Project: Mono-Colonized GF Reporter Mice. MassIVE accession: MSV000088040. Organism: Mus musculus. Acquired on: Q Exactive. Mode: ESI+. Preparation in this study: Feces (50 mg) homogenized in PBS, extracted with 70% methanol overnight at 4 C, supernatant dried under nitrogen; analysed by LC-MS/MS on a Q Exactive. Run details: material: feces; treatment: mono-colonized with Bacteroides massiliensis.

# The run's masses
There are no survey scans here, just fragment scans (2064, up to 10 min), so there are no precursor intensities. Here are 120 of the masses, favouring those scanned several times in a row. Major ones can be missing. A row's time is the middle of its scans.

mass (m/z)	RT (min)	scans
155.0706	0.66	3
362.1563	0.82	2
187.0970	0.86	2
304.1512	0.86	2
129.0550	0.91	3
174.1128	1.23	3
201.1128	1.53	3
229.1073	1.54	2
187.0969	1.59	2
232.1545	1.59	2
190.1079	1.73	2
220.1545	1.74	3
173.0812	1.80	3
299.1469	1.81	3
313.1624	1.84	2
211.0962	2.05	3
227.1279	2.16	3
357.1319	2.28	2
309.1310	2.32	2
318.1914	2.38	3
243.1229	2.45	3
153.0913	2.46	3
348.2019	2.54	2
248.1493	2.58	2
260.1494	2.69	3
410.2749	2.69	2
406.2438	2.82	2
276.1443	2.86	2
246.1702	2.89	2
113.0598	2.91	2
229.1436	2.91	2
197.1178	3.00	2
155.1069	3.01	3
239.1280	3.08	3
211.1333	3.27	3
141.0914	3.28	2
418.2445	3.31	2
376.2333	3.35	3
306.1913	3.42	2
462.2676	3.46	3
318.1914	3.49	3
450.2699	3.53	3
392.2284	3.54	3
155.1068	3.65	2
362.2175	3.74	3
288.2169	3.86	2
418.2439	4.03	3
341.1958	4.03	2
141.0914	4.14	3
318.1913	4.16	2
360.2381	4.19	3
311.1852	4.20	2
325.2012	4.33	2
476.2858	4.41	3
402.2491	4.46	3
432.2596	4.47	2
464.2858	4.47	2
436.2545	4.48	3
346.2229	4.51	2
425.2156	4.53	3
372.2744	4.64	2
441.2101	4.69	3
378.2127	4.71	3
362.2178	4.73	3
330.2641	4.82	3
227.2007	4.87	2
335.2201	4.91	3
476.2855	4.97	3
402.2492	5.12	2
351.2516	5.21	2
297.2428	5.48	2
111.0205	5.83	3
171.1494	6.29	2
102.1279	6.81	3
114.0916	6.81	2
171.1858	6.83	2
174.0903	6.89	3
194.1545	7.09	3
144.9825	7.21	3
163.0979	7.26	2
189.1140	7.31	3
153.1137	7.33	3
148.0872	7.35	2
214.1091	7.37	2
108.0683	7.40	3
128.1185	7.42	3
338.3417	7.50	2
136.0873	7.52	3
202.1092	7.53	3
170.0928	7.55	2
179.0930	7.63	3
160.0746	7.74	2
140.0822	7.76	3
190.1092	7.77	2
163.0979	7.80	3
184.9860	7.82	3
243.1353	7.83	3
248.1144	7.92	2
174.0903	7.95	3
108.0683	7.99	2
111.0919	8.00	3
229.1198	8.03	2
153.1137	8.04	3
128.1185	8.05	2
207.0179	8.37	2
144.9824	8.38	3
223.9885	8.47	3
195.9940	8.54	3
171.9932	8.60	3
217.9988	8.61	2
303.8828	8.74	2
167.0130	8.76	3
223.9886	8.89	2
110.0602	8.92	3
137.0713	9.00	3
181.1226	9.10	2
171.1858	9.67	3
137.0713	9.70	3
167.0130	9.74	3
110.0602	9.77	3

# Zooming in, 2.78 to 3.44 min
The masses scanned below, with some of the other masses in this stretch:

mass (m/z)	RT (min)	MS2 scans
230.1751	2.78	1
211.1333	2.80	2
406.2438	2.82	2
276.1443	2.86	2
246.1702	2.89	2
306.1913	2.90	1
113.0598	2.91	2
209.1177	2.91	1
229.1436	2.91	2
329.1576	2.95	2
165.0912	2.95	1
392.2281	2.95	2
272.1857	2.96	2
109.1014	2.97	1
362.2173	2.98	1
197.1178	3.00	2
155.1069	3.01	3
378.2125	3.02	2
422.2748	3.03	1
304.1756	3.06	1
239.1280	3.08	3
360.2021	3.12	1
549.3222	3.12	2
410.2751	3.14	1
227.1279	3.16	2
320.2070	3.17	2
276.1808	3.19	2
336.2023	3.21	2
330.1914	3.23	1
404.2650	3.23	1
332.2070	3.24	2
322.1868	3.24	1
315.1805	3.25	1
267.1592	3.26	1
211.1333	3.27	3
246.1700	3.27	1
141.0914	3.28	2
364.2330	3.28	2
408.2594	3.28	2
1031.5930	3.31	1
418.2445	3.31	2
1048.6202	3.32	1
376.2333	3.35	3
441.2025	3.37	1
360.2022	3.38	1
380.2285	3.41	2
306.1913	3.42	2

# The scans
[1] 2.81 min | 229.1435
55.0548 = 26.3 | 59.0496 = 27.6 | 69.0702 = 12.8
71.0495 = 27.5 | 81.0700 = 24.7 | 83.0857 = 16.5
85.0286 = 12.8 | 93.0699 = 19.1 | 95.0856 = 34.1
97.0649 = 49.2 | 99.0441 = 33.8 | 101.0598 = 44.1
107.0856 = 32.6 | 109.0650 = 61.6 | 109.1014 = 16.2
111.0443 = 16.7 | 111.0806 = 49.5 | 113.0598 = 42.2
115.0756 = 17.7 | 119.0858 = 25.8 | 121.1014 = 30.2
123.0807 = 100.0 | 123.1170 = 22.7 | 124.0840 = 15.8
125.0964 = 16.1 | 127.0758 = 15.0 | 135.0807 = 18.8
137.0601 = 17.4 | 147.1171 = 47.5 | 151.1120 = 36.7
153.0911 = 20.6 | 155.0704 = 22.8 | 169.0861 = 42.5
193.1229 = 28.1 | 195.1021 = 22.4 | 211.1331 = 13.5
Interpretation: Composition C12H21O4+; not identified further.
Peak formulas, by exact mass:
55.0548 C4H7+
59.0496 C3H7O+
69.0702 C5H9+
71.0495 C4H7O+
81.0700 C6H9+
83.0857 C6H11+
85.0286 C4H5O2+
93.0699 C7H9+
95.0856 C7H11+
97.0649 C6H9O+
99.0441 C5H7O2+
101.0598 C5H9O2+
107.0856 C8H11+
109.0650 C7H9O+
109.1014 C8H13+
111.0443 C6H7O2+
111.0806 C7H11O+
113.0598 C6H9O2+
115.0756 C6H11O2+
119.0858 C9H11+
123.1170 C9H15+
125.0964 C8H13O+
127.0758 C7H11O2+
135.0807 C9H11O+
147.1171 C11H15+
151.1120 C10H15O+ (loss of C2H6O3)
153.0911 C9H13O2+ (loss of C3H8O2)
155.0704 C8H11O3+ (loss of C4H10O)
169.0861 C9H13O3+ (loss of C3H8O)
193.1229 C12H17O2+ (loss of 2 H2O)
195.1021 C11H15O3+
211.1331 C12H19O3+ (loss of H2O)

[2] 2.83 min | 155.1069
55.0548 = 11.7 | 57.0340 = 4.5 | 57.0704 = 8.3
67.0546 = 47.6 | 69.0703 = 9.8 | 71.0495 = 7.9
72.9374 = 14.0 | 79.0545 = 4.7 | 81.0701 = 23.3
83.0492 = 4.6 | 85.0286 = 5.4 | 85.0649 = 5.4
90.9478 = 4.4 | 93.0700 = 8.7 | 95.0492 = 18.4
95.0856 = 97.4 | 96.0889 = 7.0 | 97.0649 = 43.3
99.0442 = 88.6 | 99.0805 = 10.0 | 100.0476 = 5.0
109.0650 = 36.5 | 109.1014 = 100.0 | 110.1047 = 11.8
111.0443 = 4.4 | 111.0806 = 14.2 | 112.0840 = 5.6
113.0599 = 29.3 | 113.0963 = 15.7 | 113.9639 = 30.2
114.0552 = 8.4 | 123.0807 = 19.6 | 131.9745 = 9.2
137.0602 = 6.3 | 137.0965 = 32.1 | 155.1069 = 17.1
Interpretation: Composition C9H15O2+; not identified further.
Peak formulas, by exact mass:
55.0548 C4H7+
57.0340 C3H5O+ (loss of C6H10O)
57.0704 C4H9+ (loss of C5H6O2)
67.0546 C5H7+ (loss of C4H8O2)
69.0703 C5H9+ (loss of C4H6O2)
71.0495 C4H7O+ (loss of C5H8O)
79.0545 C6H7+ (loss of C3H8O2)
81.0701 C6H9+ (loss of C3H6O2)
83.0492 C5H7O+ (loss of C4H8O)
85.0286 C4H5O2+ (loss of C5H10)
85.0649 C5H9O+ (loss of C4H6O)
93.0700 C7H9+ (loss of C2H6O2)
95.0492 C6H7O+ (loss of C3H8O)
95.0856 C7H11+ (loss of C2H4O2)
97.0649 C6H9O+ (loss of C3H6O)
99.0442 C5H7O2+ (loss of C4H8)
99.0805 C6H11O+ (loss of C3H4O)
109.0650 C7H9O+ (loss of C2H6O)
109.1014 C8H13+ (loss of CH2O2)
111.0443 C6H7O2+ (loss of C3H8)
111.0806 C7H11O+ (loss of C2H4O)
113.0599 C6H9O2+ (loss of C3H6)
113.0963 C7H13O+ (loss of C2H2O)
155.1069 C9H15O2+ (precursor)

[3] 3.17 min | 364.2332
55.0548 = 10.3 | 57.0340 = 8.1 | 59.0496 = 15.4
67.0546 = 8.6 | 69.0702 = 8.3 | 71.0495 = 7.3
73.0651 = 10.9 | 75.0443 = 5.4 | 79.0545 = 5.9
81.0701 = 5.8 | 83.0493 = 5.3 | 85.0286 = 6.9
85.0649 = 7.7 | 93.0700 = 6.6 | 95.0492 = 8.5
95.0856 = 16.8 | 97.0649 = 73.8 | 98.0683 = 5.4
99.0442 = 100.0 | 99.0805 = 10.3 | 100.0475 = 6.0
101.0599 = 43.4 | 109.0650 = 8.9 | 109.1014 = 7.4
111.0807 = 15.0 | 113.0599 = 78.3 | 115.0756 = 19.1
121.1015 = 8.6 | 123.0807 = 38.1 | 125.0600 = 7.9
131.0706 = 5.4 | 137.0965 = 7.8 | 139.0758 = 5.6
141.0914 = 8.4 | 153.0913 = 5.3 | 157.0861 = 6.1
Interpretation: Ion C17H34NO7+, likely [M+NH4]+ of C17H30O7; structure open.
Peak formulas, by exact mass:
55.0548 C4H7+
57.0340 C3H5O+
59.0496 C3H7O+
67.0546 C5H7+
69.0702 C5H9+
71.0495 C4H7O+
73.0651 C4H9O+
75.0443 C3H7O2+
79.0545 C6H7+
81.0701 C6H9+
83.0493 C5H7O+
85.0286 C4H5O2+
85.0649 C5H9O+
93.0700 C7H9+
95.0492 C6H7O+
95.0856 C7H11+
97.0649 C6H9O+
99.0442 C5H7O2+
99.0805 C6H11O+
101.0599 C5H9O2+
109.0650 C7H9O+
109.1014 C8H13+
111.0807 C7H11O+
113.0599 C6H9O2+
115.0756 C6H11O2+
125.0600 C7H9O2+
131.0706 C6H11O3+
139.0758 C8H11O2+
141.0914 C8H13O2+
153.0913 C9H13O2+
157.0861 C8H13O3+

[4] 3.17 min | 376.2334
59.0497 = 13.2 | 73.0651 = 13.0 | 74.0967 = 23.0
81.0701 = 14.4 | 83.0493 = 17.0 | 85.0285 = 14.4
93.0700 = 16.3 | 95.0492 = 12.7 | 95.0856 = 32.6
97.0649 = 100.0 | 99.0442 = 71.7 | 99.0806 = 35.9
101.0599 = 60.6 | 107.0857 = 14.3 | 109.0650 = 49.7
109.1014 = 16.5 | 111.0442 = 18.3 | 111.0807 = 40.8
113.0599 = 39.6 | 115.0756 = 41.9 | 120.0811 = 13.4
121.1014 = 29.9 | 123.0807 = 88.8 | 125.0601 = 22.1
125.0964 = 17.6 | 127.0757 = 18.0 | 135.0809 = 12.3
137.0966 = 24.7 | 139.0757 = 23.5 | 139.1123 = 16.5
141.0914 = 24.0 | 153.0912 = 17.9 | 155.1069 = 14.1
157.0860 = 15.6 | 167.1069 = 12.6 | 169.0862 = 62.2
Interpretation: Composition C18H34NO7+; not identified further.
Peak formulas, by exact mass:
59.0497 C3H7O+
73.0651 C4H9O+
81.0701 C6H9+
83.0493 C5H7O+
85.0285 C4H5O2+
93.0700 C7H9+
95.0492 C6H7O+
95.0856 C7H11+
97.0649 C6H9O+
99.0442 C5H7O2+
99.0806 C6H11O+
101.0599 C5H9O2+
107.0857 C8H11+
109.0650 C7H9O+
109.1014 C8H13+
111.0442 C6H7O2+
111.0807 C7H11O+
113.0599 C6H9O2+
115.0756 C6H11O2+
125.0601 C7H9O2+
125.0964 C8H13O+
127.0757 C7H11O2+
135.0809 C9H11O+
139.0757 C8H11O2+
139.1123 C9H15O+
141.0914 C8H13O2+
153.0912 C9H13O2+
155.1069 C9H15O2+
157.0860 C8H13O3+
167.1069 C10H15O2+
169.0862 C9H13O3+

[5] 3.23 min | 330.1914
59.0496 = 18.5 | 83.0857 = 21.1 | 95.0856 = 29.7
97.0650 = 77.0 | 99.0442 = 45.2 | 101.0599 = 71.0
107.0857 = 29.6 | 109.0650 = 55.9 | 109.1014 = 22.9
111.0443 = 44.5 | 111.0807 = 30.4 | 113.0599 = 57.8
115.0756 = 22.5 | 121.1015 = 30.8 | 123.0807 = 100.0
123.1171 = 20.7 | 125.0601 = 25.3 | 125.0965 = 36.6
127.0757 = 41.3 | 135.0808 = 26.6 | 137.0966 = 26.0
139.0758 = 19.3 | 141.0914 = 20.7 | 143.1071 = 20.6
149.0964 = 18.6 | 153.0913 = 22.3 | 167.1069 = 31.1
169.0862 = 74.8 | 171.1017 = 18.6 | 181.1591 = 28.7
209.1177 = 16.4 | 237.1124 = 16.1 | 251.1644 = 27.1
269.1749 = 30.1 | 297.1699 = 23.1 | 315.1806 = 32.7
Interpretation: Ion formula probably C16H28NO6+.
Peak formulas, by exact mass:
59.0496 C3H7O+
83.0857 C6H11+
95.0856 C7H11+
97.0650 C6H9O+
99.0442 C5H7O2+
101.0599 C5H9O2+
107.0857 C8H11+
109.0650 C7H9O+
109.1014 C8H13+
111.0443 C6H7O2+
111.0807 C7H11O+
113.0599 C6H9O2+
115.0756 C6H11O2+
123.1171 C9H15+
125.0601 C7H9O2+
125.0965 C8H13O+
127.0757 C7H11O2+
135.0808 C9H11O+
139.0758 C8H11O2+
141.0914 C8H13O2+
143.1071 C8H15O2+
149.0964 C10H13O+
153.0913 C9H13O2+
167.1069 C10H15O2+
169.0862 C9H13O3+
171.1017 C9H15O3+
181.1591 C12H21O+
209.1177 C12H17O3+
237.1124 C13H17O4+
251.1644 C15H23O3+ (loss of CH5NO3)
269.1749 C15H25O4+ (loss of CH3NO2)

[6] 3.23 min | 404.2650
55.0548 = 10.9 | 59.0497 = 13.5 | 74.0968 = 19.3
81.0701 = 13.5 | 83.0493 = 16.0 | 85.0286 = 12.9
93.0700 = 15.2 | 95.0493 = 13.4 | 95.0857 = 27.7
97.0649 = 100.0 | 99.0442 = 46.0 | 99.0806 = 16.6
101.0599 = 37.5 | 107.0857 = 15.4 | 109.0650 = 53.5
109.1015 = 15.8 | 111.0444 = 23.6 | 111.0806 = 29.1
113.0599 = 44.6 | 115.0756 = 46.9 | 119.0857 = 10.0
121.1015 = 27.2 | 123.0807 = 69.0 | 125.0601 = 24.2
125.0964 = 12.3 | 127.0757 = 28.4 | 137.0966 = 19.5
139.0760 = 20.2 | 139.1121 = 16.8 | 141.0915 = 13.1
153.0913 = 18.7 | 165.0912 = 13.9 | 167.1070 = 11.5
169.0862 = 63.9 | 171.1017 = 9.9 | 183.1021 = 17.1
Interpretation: Ion C20H38NO7+, likely [M+NH4]+ of C20H34O7; structure open.
Peak formulas, by exact mass:
55.0548 C4H7+
59.0497 C3H7O+
81.0701 C6H9+
83.0493 C5H7O+
85.0286 C4H5O2+
93.0700 C7H9+
95.0493 C6H7O+
95.0857 C7H11+
97.0649 C6H9O+
99.0442 C5H7O2+
99.0806 C6H11O+
101.0599 C5H9O2+
107.0857 C8H11+
109.0650 C7H9O+
109.1015 C8H13+
111.0444 C6H7O2+
111.0806 C7H11O+
113.0599 C6H9O2+
115.0756 C6H11O2+
119.0857 C9H11+
125.0601 C7H9O2+
125.0964 C8H13O+
127.0757 C7H11O2+
139.0760 C8H11O2+
139.1121 C9H15O+
141.0915 C8H13O2+
153.0913 C9H13O2+
165.0912 C10H13O2+
167.1070 C10H15O2+
169.0862 C9H13O3+
171.1017 C9H15O3+
183.1021 C10H15O3+

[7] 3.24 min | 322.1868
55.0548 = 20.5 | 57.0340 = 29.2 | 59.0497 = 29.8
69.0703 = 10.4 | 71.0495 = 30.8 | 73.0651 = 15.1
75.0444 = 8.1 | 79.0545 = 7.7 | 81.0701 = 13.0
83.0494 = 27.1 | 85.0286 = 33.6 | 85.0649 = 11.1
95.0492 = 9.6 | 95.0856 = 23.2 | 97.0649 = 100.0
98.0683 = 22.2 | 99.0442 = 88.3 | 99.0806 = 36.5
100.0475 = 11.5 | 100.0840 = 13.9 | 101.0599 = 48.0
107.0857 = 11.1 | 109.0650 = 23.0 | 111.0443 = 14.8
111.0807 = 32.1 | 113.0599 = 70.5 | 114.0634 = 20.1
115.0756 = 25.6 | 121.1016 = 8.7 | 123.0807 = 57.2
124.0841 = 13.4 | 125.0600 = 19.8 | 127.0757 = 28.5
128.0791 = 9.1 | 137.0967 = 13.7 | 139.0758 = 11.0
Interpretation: Ion C14H28NO7+, likely [M+NH4]+ of C14H24O7; structure open.
Peak formulas, by exact mass:
55.0548 C4H7+
57.0340 C3H5O+
59.0497 C3H7O+
69.0703 C5H9+
71.0495 C4H7O+
73.0651 C4H9O+
75.0444 C3H7O2+
79.0545 C6H7+
81.0701 C6H9+
83.0494 C5H7O+
85.0286 C4H5O2+
85.0649 C5H9O+
95.0492 C6H7O+
95.0856 C7H11+
97.0649 C6H9O+
99.0442 C5H7O2+
99.0806 C6H11O+
101.0599 C5H9O2+
107.0857 C8H11+
109.0650 C7H9O+
111.0443 C6H7O2+
111.0807 C7H11O+
113.0599 C6H9O2+
115.0756 C6H11O2+
125.0600 C7H9O2+
127.0757 C7H11O2+
139.0758 C8H11O2+

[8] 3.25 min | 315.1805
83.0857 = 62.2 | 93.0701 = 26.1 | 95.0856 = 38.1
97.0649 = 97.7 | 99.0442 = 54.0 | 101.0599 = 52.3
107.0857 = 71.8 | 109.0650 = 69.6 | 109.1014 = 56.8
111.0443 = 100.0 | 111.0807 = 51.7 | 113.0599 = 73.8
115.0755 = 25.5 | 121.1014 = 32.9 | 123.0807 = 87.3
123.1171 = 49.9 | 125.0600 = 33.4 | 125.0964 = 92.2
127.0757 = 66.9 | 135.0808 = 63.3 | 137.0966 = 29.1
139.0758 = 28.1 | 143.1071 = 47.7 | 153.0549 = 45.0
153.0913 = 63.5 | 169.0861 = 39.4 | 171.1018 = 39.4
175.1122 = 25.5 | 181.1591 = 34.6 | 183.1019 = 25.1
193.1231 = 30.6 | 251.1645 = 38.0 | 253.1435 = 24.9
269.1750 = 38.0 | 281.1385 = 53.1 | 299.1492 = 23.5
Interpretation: Ion formula probably C16H27O6+.
Peak formulas, by exact mass:
83.0857 C6H11+
93.0701 C7H9+
95.0856 C7H11+
97.0649 C6H9O+
99.0442 C5H7O2+
101.0599 C5H9O2+
107.0857 C8H11+
109.0650 C7H9O+
109.1014 C8H13+
111.0443 C6H7O2+
111.0807 C7H11O+
113.0599 C6H9O2+
115.0755 C6H11O2+
123.1171 C9H15+
125.0600 C7H9O2+
125.0964 C8H13O+
127.0757 C7H11O2+
135.0808 C9H11O+
139.0758 C8H11O2+
143.1071 C8H15O2+
153.0549 C8H9O3+
153.0913 C9H13O2+
169.0861 C9H13O3+
171.1018 C9H15O3+
181.1591 C12H21O+
183.1019 C10H15O3+
193.1231 C12H17O2+
251.1645 C15H23O3+ (loss of CH2O2 + H2O)
253.1435 C14H21O4+ (loss of C2H6O2)
269.1750 C15H25O4+ (loss of CH2O2)
281.1385 C15H21O5+
299.1492 C15H23O6+ (loss of CH4)

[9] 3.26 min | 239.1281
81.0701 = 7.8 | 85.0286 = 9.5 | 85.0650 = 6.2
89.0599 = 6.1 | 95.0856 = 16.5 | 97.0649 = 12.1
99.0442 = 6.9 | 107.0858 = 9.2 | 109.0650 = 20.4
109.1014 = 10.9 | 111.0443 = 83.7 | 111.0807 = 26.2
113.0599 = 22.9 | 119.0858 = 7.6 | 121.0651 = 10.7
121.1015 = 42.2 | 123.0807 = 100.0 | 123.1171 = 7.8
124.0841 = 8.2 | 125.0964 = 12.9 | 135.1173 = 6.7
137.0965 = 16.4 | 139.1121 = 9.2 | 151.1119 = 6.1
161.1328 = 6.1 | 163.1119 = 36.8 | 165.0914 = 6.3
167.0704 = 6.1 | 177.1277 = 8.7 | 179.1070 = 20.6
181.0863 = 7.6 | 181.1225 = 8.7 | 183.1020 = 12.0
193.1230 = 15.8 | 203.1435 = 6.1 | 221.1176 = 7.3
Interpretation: Composition C13H19O4+; not identified further.
Peak formulas, by exact mass:
81.0701 C6H9+
85.0286 C4H5O2+
85.0650 C5H9O+
89.0599 C4H9O2+
95.0856 C7H11+
97.0649 C6H9O+
99.0442 C5H7O2+
107.0858 C8H11+
109.0650 C7H9O+
109.1014 C8H13+
111.0443 C6H7O2+
111.0807 C7H11O+
113.0599 C6H9O2+
119.0858 C9H11+
121.0651 C8H9O+
123.1171 C9H15+
125.0964 C8H13O+
135.1173 C10H15+
139.1121 C9H15O+
151.1119 C10H15O+ (loss of C3H4O3)
161.1328 C12H17+ (loss of CH2O4)
163.1119 C11H15O+ (loss of C2H4O3)
165.0914 C10H13O2+ (loss of C3H6O2)
167.0704 C9H11O3+ (loss of C4H8O)
177.1277 C12H17O+ (loss of CH2O3)
179.1070 C11H15O2+ (loss of C2H4O2)
181.0863 C10H13O3+ (loss of C3H6O)
181.1225 C11H17O2+ (loss of C2H2O2)
183.1020 C10H15O3+ (loss of C3H4O)
193.1230 C12H17O2+ (loss of CH2O2)
221.1176 C13H17O3+ (loss of H2O)

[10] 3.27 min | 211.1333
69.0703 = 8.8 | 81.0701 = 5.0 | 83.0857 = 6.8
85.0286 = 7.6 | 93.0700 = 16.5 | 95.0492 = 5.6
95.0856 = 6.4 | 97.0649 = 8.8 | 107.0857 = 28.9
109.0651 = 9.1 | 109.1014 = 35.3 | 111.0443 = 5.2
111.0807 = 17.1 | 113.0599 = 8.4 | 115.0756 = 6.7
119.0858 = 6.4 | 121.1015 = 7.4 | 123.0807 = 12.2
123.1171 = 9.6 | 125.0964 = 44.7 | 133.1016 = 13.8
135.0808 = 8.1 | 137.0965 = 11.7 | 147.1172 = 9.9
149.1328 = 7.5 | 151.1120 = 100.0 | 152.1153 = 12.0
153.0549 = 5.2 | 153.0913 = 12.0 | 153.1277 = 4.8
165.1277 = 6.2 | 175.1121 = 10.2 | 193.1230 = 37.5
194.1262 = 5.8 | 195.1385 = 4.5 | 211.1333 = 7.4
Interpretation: Composition C12H19O3+; not identified further.
Peak formulas, by exact mass:
69.0703 C5H9+
81.0701 C6H9+
83.0857 C6H11+
85.0286 C4H5O2+
93.0700 C7H9+
95.0492 C6H7O+
95.0856 C7H11+
97.0649 C6H9O+
107.0857 C8H11+
109.0651 C7H9O+
109.1014 C8H13+
111.0443 C6H7O2+
111.0807 C7H11O+
113.0599 C6H9O2+ (loss of C6H10O)
115.0756 C6H11O2+ (loss of C6H8O)
119.0858 C9H11+ (loss of C3H8O3)
123.1171 C9H15+ (loss of C3H4O3)
125.0964 C8H13O+ (loss of C4H6O2)
133.1016 C10H13+ (loss of C2H6O3)
135.0808 C9H11O+ (loss of C3H8O2)
147.1172 C11H15+ (loss of CH2O2 + H2O)
149.1328 C11H17+ (loss of CH2O3)
151.1120 C10H15O+ (loss of C2H4O2)
153.0549 C8H9O3+ (loss of C4H10)
153.0913 C9H13O2+ (loss of C3H6O)
153.1277 C10H17O+ (loss of C2H2O2)
165.1277 C11H17O+ (loss of CH2O2)
175.1121 C12H15O+ (loss of 2 H2O)
193.1230 C12H17O2+ (loss of H2O)
211.1333 C12H19O3+ (precursor)

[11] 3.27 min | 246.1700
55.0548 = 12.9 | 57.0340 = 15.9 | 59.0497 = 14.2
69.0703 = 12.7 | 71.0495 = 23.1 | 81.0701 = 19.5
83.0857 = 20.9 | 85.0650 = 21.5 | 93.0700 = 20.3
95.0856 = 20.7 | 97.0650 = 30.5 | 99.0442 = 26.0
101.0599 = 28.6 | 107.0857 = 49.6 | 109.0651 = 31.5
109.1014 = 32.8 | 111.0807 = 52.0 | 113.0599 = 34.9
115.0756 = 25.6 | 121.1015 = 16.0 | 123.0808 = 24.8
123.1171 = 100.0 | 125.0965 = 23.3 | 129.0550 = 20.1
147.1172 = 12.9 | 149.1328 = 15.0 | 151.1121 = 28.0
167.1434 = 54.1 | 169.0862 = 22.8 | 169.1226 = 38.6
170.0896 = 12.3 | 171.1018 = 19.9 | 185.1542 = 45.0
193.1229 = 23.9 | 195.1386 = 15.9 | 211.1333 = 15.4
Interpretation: Composition C12H24NO4+; not identified further.
Peak formulas, by exact mass:
55.0548 C4H7+
57.0340 C3H5O+
59.0497 C3H7O+
69.0703 C5H9+
71.0495 C4H7O+
81.0701 C6H9+
83.0857 C6H11+
85.0650 C5H9O+
93.0700 C7H9+
95.0856 C7H11+
97.0650 C6H9O+
99.0442 C5H7O2+
101.0599 C5H9O2+
107.0857 C8H11+
109.0651 C7H9O+
109.1014 C8H13+
111.0807 C7H11O+
113.0599 C6H9O2+
115.0756 C6H11O2+
123.1171 C9H15+
125.0965 C8H13O+
129.0550 C6H9O3+
147.1172 C11H15+
149.1328 C11H17+
151.1121 C10H15O+
167.1434 C11H19O+ (loss of CH5NO3)
169.0862 C9H13O3+
169.1226 C10H17O2+ (loss of C2H7NO2)
171.1018 C9H15O3+ (loss of C3H9NO)
185.1542 C11H21O2+ (loss of CH3NO2)
193.1229 C12H17O2+ (loss of 2 H2O + NH3)
211.1333 C12H19O3+ (loss of H2O + NH3)

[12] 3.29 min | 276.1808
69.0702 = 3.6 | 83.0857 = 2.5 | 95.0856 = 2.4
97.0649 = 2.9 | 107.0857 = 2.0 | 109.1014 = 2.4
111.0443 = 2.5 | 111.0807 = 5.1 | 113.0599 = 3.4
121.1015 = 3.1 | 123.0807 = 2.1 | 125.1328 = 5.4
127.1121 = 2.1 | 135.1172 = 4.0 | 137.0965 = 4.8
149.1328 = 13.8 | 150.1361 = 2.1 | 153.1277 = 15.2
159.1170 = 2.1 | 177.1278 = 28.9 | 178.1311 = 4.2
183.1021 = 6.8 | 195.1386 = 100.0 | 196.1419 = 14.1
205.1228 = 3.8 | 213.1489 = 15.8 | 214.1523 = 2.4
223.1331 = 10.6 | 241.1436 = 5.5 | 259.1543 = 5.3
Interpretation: Ion C13H26NO5+, likely [M+NH4]+ of C13H22O5; structure open.
Peak formulas, by exact mass:
111.0807 C7H11O+
125.1328 C9H17+
135.1172 C10H15+
149.1328 C11H17+
153.1277 C10H17O+
177.1278 C12H17O+
183.1021 C10H15O3+
195.1386 C12H19O2+
213.1489 C12H21O3+ (loss of CH5NO2)
223.1331 C13H19O3+ (loss of 2 H2O + NH3)
241.1436 C13H21O4+ (loss of H2O + NH3)
259.1543 C13H23O5+ (loss of NH3)

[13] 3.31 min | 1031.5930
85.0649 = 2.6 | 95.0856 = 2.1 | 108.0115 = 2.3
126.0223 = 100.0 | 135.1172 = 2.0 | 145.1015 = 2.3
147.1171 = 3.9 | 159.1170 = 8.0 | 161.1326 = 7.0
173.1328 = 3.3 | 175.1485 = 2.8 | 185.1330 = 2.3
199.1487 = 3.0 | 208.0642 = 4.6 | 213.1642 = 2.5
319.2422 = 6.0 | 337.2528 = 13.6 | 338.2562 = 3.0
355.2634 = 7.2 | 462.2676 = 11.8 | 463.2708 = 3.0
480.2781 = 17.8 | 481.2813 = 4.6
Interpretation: Composition C52H91N2O14S2+; not identified further. Likely class: Steroids and steroid derivatives.
Peak formulas, by exact mass:
126.0223 C2H8NO3S+
159.1170 C12H15+
161.1326 C12H17+
208.0642 C7H14NO4S+
355.2634 C24H35O2+
462.2676 C26H40NO4S+

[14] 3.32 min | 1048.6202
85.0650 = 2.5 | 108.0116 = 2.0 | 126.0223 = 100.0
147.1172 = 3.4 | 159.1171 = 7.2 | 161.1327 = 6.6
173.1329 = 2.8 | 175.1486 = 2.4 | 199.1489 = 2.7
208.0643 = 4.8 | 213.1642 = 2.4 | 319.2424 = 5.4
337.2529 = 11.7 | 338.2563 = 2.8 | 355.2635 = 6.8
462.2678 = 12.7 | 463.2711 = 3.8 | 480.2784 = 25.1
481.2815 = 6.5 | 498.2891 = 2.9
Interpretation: Tentatively taurohyocholic acid, CC(CCC(=O)NCCS(=O)(=O)O)C1CCC2C3C(O)C(O)C4CC(O)CCC4(C)C3CCC12C or a related isomer (C26H45NO7S, [2M+NH4]+). Another ion of the same compound would help confirm this.
Peak formulas, by exact mass:
126.0223 C2H8NO3S+
159.1171 C12H15+
161.1327 C12H17+
208.0643 C7H14NO4S+
355.2635 C24H35O2+

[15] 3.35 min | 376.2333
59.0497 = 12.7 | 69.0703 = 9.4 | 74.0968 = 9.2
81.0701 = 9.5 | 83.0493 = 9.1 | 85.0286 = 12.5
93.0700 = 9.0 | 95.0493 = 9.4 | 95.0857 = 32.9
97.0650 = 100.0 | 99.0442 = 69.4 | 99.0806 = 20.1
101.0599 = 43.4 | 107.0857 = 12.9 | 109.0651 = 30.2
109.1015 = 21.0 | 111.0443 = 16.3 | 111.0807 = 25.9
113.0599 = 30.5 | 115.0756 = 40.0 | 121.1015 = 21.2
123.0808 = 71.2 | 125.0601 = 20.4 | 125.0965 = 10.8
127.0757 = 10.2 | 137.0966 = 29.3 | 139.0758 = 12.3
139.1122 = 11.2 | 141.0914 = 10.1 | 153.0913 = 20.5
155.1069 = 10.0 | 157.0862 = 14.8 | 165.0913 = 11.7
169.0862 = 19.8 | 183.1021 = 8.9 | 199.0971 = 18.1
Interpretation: Ion C18H34NO7+, likely [M+NH4]+ of C18H30O7; structure open.
Peak formulas, by exact mass:
59.0497 C3H7O+
69.0703 C5H9+
81.0701 C6H9+
83.0493 C5H7O+
85.0286 C4H5O2+
93.0700 C7H9+
95.0493 C6H7O+
95.0857 C7H11+
97.0650 C6H9O+
99.0442 C5H7O2+
99.0806 C6H11O+
101.0599 C5H9O2+
107.0857 C8H11+
109.0651 C7H9O+
109.1015 C8H13+
111.0443 C6H7O2+
111.0807 C7H11O+
113.0599 C6H9O2+
115.0756 C6H11O2+
125.0601 C7H9O2+
125.0965 C8H13O+
127.0757 C7H11O2+
139.0758 C8H11O2+
139.1122 C9H15O+
141.0914 C8H13O2+
153.0913 C9H13O2+
155.1069 C9H15O2+
157.0862 C8H13O3+
165.0913 C10H13O2+
169.0862 C9H13O3+
183.1021 C10H15O3+
199.0971 C10H15O4+

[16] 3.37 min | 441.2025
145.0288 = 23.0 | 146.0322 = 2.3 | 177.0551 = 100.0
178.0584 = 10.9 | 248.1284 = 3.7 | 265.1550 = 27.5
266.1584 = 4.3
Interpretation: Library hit: Diferuloyl putrescine; C24H28N2O6; [M+H]+; COc1cc(C=CC(=O)NCCCCNC(=O)C=Cc2ccc(O)c(OC)c2)ccc1O. (Benzenoids > Phenols).
Peak formulas, by exact mass:
145.0288 C9H5O2+
177.0551 C10H9O3+ feruloyl acylium
248.1284 C14H18NO3+
265.1550 C14H21N2O3+

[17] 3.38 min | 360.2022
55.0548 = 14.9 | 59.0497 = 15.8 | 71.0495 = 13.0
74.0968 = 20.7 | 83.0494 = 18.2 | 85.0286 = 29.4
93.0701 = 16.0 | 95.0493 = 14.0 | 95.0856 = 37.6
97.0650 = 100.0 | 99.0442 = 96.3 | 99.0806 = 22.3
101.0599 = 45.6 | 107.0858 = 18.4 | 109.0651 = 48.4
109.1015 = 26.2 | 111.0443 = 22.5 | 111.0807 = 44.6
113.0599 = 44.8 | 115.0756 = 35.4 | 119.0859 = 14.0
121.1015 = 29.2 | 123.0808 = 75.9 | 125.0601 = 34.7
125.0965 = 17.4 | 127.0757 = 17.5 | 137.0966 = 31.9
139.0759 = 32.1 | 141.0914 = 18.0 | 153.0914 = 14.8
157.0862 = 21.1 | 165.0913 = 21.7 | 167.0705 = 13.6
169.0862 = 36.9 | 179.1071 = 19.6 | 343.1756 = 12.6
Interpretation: Composition C17H30NO7+; not identified further.
Peak formulas, by exact mass:
55.0548 C4H7+
59.0497 C3H7O+
71.0495 C4H7O+
83.0494 C5H7O+
85.0286 C4H5O2+
93.0701 C7H9+
95.0493 C6H7O+
95.0856 C7H11+
97.0650 C6H9O+
99.0442 C5H7O2+
99.0806 C6H11O+
101.0599 C5H9O2+
107.0858 C8H11+
109.0651 C7H9O+
109.1015 C8H13+
111.0443 C6H7O2+
111.0807 C7H11O+
113.0599 C6H9O2+
115.0756 C6H11O2+
119.0859 C9H11+
125.0601 C7H9O2+
125.0965 C8H13O+
127.0757 C7H11O2+
139.0759 C8H11O2+
141.0914 C8H13O2+
153.0914 C9H13O2+
157.0862 C8H13O3+
165.0913 C10H13O2+
167.0705 C9H11O3+
169.0862 C9H13O3+
179.1071 C11H15O2+
343.1756 C17H27O7+ (loss of NH3)

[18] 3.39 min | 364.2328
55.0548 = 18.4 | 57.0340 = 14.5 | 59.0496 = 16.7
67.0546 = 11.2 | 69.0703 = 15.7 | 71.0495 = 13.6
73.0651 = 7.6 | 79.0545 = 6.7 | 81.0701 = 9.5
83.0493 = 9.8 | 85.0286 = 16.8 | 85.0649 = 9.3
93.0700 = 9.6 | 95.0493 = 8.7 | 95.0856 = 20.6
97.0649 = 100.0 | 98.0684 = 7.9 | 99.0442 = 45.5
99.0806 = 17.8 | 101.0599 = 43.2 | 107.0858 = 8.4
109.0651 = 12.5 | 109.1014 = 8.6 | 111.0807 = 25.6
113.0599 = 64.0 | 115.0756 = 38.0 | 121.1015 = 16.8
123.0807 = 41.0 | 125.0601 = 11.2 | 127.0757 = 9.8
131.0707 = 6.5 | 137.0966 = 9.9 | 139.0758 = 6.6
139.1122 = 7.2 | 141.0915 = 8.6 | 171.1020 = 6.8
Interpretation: Ion C17H34NO7+, likely [M+NH4]+ of C17H30O7; structure open.
Peak formulas, by exact mass:
55.0548 C4H7+
57.0340 C3H5O+
59.0496 C3H7O+
67.0546 C5H7+
69.0703 C5H9+
71.0495 C4H7O+
73.0651 C4H9O+
79.0545 C6H7+
81.0701 C6H9+
83.0493 C5H7O+
85.0286 C4H5O2+
85.0649 C5H9O+
93.0700 C7H9+
95.0493 C6H7O+
95.0856 C7H11+
97.0649 C6H9O+
99.0442 C5H7O2+
99.0806 C6H11O+
101.0599 C5H9O2+
107.0858 C8H11+
109.0651 C7H9O+
109.1014 C8H13+
111.0807 C7H11O+
113.0599 C6H9O2+
115.0756 C6H11O2+
125.0601 C7H9O2+
127.0757 C7H11O2+
131.0707 C6H11O3+
139.0758 C8H11O2+
139.1122 C9H15O+
141.0915 C8H13O2+
171.1020 C9H15O3+

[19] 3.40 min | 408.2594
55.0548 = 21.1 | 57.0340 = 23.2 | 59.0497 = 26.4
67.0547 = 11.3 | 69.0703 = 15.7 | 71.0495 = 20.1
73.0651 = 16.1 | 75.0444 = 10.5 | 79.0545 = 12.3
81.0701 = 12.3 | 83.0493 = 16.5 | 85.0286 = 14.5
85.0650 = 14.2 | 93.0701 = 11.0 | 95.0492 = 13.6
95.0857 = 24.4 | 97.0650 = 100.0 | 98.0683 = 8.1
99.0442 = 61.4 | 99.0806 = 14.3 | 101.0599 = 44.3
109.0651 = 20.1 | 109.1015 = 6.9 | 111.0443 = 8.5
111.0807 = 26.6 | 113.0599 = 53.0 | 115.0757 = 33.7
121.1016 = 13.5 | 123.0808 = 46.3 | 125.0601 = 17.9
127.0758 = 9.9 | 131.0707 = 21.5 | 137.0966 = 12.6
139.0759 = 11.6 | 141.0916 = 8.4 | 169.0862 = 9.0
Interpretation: Ion C19H38NO8+, likely [M+NH4]+ of C19H34O8; structure open.
Peak formulas, by exact mass:
55.0548 C4H7+
57.0340 C3H5O+
59.0497 C3H7O+
67.0547 C5H7+
69.0703 C5H9+
71.0495 C4H7O+
73.0651 C4H9O+
75.0444 C3H7O2+
79.0545 C6H7+
81.0701 C6H9+
83.0493 C5H7O+
85.0286 C4H5O2+
85.0650 C5H9O+
93.0701 C7H9+
95.0492 C6H7O+
95.0857 C7H11+
97.0650 C6H9O+
99.0442 C5H7O2+
99.0806 C6H11O+
101.0599 C5H9O2+
109.0651 C7H9O+
109.1015 C8H13+
111.0443 C6H7O2+
111.0807 C7H11O+
113.0599 C6H9O2+
115.0757 C6H11O2+
125.0601 C7H9O2+
127.0758 C7H11O2+
131.0707 C6H11O3+
139.0759 C8H11O2+
141.0916 C8H13O2+
169.0862 C9H13O3+

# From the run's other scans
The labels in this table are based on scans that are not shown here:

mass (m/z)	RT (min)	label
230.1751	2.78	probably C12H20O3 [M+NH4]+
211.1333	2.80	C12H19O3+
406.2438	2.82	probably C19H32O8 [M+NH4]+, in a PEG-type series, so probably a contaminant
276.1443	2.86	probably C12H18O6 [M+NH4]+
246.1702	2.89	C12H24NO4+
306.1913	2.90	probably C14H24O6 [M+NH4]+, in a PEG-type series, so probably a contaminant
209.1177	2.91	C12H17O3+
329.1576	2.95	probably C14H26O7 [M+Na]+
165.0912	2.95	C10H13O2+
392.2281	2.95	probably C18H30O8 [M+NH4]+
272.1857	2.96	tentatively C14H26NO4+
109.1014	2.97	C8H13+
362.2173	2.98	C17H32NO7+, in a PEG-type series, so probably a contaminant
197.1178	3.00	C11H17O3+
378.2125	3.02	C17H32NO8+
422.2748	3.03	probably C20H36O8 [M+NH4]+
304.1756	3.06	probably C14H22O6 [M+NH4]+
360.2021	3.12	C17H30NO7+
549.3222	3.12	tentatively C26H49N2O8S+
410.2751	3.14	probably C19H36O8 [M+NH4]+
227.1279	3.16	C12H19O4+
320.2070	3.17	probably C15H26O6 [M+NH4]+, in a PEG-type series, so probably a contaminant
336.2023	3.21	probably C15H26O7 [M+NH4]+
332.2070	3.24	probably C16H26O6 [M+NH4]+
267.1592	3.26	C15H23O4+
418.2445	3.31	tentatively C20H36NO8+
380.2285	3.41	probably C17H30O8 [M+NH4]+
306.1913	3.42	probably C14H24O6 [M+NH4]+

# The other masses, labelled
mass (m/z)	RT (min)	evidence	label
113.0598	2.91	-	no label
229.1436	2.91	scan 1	C12H21O4+
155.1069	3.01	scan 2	C9H15O2+
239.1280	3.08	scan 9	C13H19O4+
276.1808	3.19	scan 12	probably C13H22O5 [M+NH4]+, in a PEG-type series, so probably a contaminant
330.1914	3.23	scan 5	tentatively C16H28NO6+
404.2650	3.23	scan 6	probably C20H34O7 [M+NH4]+
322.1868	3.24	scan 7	probably C14H24O7 [M+NH4]+
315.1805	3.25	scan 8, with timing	probably [M+H]+ of the molecule that gives 332.2070 (C16H26O6)
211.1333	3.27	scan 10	C12H19O3+
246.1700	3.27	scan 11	C12H24NO4+
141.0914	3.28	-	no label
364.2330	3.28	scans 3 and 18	probably C17H30O7 [M+NH4]+, in a PEG-type series, so probably a contaminant
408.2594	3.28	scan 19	probably C19H34O8 [M+NH4]+, in a PEG-type series, so probably a contaminant
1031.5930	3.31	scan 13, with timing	probably [2M+H]+ of the molecule that gives 1048.6202 (tentatively taurohyocholic acid or an isomer)
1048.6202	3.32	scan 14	tentatively taurohyocholic acid or an isomer, C26H45NO7S [2M+NH4]+
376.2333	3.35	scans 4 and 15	probably C18H30O7 [M+NH4]+
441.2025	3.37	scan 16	putatively Diferuloyl putrescine, C24H28N2O6 [M+H]+
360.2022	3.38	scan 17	C17H30NO7+

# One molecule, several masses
- At 3.24 min, 2 masses probably come from one molecule, C16H26O6: 332.2070 [M+NH4]+ and 315.1805 [M+H]+.
- At 3.32 min, 2 masses probably come from one molecule, tentatively taurohyocholic acid or an isomer (C26H45NO7S): 1048.6202 [2M+NH4]+ and 1031.5930 [2M+H]+.